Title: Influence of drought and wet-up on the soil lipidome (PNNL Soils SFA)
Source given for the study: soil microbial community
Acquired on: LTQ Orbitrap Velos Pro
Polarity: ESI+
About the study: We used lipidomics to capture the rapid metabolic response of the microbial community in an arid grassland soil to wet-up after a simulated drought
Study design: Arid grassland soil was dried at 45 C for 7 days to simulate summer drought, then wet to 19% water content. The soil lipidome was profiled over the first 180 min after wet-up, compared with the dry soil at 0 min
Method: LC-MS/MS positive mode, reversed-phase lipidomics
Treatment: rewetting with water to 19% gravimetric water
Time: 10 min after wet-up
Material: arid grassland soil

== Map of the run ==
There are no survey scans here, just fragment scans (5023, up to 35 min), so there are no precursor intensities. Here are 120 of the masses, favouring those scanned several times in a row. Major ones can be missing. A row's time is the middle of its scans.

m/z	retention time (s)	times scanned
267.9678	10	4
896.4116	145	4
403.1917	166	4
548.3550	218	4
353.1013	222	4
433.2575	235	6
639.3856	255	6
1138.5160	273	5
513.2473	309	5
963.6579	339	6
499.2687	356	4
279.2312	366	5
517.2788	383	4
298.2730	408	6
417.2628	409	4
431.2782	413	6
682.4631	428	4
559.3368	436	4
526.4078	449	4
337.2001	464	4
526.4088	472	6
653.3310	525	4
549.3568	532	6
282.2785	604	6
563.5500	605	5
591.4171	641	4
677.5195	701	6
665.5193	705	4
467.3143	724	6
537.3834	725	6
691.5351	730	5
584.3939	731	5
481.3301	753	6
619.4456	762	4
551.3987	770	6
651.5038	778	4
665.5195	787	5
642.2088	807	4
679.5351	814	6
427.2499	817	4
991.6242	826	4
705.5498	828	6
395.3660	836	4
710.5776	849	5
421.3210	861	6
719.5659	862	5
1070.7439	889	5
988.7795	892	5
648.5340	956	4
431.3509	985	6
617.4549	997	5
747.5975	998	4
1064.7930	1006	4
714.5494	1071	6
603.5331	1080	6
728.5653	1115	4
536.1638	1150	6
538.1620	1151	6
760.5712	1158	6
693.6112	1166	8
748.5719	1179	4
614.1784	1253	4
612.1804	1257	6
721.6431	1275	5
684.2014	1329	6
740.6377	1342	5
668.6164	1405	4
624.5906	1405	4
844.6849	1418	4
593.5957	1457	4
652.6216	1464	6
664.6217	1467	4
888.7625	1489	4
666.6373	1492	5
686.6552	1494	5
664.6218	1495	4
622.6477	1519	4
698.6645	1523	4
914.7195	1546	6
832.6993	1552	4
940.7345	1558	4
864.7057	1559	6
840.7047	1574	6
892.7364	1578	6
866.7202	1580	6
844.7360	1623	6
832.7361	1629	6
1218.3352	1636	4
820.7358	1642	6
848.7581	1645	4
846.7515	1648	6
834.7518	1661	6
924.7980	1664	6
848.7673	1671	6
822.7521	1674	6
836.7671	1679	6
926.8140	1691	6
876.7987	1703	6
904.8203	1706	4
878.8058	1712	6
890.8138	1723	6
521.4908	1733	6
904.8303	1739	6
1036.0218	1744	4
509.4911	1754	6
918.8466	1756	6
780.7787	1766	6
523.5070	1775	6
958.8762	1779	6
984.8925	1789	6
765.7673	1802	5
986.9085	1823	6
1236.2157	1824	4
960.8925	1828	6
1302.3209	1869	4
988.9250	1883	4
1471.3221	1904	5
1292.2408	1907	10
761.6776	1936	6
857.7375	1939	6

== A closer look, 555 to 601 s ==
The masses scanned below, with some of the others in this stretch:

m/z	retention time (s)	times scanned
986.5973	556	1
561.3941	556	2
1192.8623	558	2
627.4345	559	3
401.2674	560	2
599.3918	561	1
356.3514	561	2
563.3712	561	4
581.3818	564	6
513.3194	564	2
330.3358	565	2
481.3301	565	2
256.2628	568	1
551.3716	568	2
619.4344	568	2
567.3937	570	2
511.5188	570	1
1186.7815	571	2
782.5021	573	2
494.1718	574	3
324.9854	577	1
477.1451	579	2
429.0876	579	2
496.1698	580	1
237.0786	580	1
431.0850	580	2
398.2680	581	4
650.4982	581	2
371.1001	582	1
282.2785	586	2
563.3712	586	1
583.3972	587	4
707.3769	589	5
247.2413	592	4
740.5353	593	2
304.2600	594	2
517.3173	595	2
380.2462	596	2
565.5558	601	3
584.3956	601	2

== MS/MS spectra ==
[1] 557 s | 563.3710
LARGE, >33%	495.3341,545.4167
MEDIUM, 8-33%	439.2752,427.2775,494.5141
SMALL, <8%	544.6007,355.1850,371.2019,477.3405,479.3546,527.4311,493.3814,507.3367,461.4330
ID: Tentative composition C36H51O5+. This ion alone may not settle the call. Much of the strong signal is not assigned to this ion.

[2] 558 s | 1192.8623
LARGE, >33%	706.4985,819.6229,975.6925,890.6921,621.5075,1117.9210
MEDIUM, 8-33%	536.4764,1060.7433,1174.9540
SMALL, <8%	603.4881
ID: C61H114N11O12+; most likely C61H113N11O12 as [M+H]+. No structure assigned. This scan alone may not settle the call.
Possible structures for C61H113N11O12 [M+H]+ (probability): CCCCCCCCC(C)C(=O)N1CCCC1C(=O)NC(CC(C)CC(O)CCCC)C(=O)NC(C)C(=O)NC(C)(C)C(=O)NC(C)(C)C(=O)NC(C(=O)NC(C)C(=O)NC(C)(C)C(=O)NC(C)(C)C(=O)NC(C)CN(C)CCO)C(C)CC (in silico) (0.13); not listed (0.87)
Annotated peaks: 1060.7433 = C54H98N11O10+

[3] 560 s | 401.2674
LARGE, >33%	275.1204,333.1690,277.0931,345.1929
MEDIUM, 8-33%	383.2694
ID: Tentative composition C25H37O4+. Much of the strong signal is not assigned to this ion.

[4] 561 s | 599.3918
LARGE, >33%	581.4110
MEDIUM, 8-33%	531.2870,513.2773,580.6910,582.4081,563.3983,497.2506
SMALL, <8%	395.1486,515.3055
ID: Tentative composition C36H55O7+. This scan alone may not settle the call. Much of the strong signal is not assigned to this ion.

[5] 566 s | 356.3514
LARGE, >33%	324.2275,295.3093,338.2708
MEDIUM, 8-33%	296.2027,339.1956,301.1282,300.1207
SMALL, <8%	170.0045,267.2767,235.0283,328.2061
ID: Tentative composition C22H46NO2+. Much of the strong signal is not assigned to this ion.

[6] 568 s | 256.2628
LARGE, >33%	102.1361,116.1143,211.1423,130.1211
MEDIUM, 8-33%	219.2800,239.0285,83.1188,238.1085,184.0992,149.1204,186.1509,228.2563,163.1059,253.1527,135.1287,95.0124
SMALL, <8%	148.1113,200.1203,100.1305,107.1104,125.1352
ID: Tentative composition C16H34NO+. This scan alone may not settle the call. Much of the strong signal is not assigned to this ion.

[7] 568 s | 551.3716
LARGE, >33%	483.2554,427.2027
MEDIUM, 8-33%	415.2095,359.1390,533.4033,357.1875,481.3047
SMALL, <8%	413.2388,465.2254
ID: Tentative composition C35H51O5+. This scan alone may not settle the call. Much of the strong signal is not assigned to this ion.

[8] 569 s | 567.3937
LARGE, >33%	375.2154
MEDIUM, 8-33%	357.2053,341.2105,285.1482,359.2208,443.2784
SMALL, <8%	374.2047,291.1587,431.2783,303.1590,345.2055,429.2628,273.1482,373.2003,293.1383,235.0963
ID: Tentative composition C36H53O5+. What was isolated is the M+2 isotope of that ion.

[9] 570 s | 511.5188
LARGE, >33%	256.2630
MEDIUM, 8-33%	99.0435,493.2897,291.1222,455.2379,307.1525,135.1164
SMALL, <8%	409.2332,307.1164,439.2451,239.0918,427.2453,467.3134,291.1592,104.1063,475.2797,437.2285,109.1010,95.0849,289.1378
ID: Tentative composition C32H67N2O2+.
Annotated peaks: 256.2630 = C16H34NO+; 135.1164 = C10H15+; 109.1010 = C8H13+; 104.1063 = C5H14NO+; 99.0435 = C5H7O2+; 95.0849 = C7H11+

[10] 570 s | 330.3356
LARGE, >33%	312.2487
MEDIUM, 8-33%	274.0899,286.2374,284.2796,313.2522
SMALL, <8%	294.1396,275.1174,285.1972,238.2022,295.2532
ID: Tentative composition C20H44NO2+.

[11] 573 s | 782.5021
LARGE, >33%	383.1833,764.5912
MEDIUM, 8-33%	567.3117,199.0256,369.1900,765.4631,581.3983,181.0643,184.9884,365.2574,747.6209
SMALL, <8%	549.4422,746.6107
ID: The ion is C42H72NO12+. This scan alone may not settle the call.
Annotated peaks: 383.1833 = C23H27O5+; 369.1900 = C19H29O7+; 181.0643 = C13H9O+

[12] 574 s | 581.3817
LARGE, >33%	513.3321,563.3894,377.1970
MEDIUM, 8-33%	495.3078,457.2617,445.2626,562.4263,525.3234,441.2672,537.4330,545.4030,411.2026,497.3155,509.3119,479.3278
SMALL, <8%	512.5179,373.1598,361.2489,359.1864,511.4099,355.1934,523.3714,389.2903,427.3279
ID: Tentative composition C36H53O6+. This scan alone may not settle the call.

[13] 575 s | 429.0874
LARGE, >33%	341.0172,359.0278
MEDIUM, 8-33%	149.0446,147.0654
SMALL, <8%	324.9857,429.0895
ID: Likely siloxane background ion.

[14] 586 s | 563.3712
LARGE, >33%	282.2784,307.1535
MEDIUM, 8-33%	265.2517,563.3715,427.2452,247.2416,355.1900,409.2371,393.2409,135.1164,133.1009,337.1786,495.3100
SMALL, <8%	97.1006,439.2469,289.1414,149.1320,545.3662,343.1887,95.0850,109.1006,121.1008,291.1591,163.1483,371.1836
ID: Tentative composition C36H51O5+. This ion alone may not settle the call.
Annotated peaks: 563.3715 = C36H51O5+ (precursor); 495.3100 = C31H43O5+ loss of C5H8; 439.2469 = C27H35O5+; 427.2452 = C26H35O5+; 409.2371 = C26H33O4+; 393.2409 = C26H33O3+; 371.1836 = C22H27O5+; 355.1900 = C22H27O4+; 343.1887 = C21H27O4+; 337.1786 = C22H25O3+; 307.1535 = C17H23O5+; 291.1591 = C17H23O4+; 289.1414 = C17H21O4+; 265.2517 = C18H33O+; 247.2416 = C18H31+; 163.1483 = C12H19+; 149.1320 = C11H17+; 135.1164 = C10H15+; 133.1009 = C10H13+; 121.1008 = C9H13+; 109.1006 = C8H13+; 97.1006 = C7H13+; 95.0850 = C7H11+

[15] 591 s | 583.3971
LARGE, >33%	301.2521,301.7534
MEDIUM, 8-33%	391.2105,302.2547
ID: Tentative composition C36H55O6+. This scan alone may not settle the call.
Annotated peaks: 391.2105 = C22H31O6+; 301.2521 = C21H33O+

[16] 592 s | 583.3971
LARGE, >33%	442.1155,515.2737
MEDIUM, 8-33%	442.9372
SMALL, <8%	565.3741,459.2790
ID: The ion is C36H55O6+. This scan alone may not settle the call. Much of the strong signal is not assigned to this ion.

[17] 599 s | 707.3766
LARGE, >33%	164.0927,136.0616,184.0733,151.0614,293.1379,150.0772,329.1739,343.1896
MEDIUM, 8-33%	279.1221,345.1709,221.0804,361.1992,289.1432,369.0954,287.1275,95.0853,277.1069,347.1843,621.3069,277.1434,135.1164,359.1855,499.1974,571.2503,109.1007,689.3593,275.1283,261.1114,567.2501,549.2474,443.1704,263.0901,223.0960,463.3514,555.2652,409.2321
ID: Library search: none. No confident formula. Small ions: 164.0927 C7H10N5+, 150.0772 C6H8N5+, 136.0616 C5H6N5+, 135.1164 C10H15+, 109.1007 C8H13+, 95.0853 C7H11+. Often a marker: 136.0616 (protonated adenine); isomers are possible.

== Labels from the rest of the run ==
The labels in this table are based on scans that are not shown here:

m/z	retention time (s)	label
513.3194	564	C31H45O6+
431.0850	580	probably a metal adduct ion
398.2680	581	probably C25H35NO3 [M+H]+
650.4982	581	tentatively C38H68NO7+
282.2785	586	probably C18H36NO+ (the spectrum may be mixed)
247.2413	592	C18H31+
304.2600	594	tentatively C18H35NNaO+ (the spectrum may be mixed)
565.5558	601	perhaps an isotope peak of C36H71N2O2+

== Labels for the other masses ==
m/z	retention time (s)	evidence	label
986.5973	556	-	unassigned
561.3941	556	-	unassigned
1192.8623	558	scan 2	probably C61H113N11O12 [M+H]+
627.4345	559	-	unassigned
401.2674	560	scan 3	tentatively C25H37O4+ (the spectrum may be mixed)
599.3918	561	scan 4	tentatively C36H55O7+ (the spectrum may be mixed)
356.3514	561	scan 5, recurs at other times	tentatively C22H46NO2+ (the spectrum may be mixed) (perhaps background, or a peak's tail)
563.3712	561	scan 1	tentatively C36H51O5+ (the spectrum may be mixed)
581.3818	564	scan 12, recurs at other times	tentatively C36H53O6+ (perhaps background, or a peak's tail)
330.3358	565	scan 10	tentatively C20H44NO2+
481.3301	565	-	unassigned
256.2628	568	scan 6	tentatively C16H34NO+ (the spectrum may be mixed)
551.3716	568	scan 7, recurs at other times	tentatively C35H51O5+ (the spectrum may be mixed) (perhaps background, or a peak's tail)
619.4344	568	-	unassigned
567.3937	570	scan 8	perhaps an isotope peak of C36H53O5+
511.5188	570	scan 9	tentatively C32H67N2O2+
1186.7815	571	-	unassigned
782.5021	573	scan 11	probably C42H72NO12+
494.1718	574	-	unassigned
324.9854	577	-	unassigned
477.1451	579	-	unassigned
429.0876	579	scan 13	probably a siloxane background ion
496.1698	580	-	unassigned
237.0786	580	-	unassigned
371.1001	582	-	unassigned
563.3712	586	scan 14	tentatively C36H51O5+
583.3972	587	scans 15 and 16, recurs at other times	tentatively C36H55O6+ (perhaps background, or a peak's tail)
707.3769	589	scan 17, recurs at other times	unassigned (perhaps background, or a peak's tail)
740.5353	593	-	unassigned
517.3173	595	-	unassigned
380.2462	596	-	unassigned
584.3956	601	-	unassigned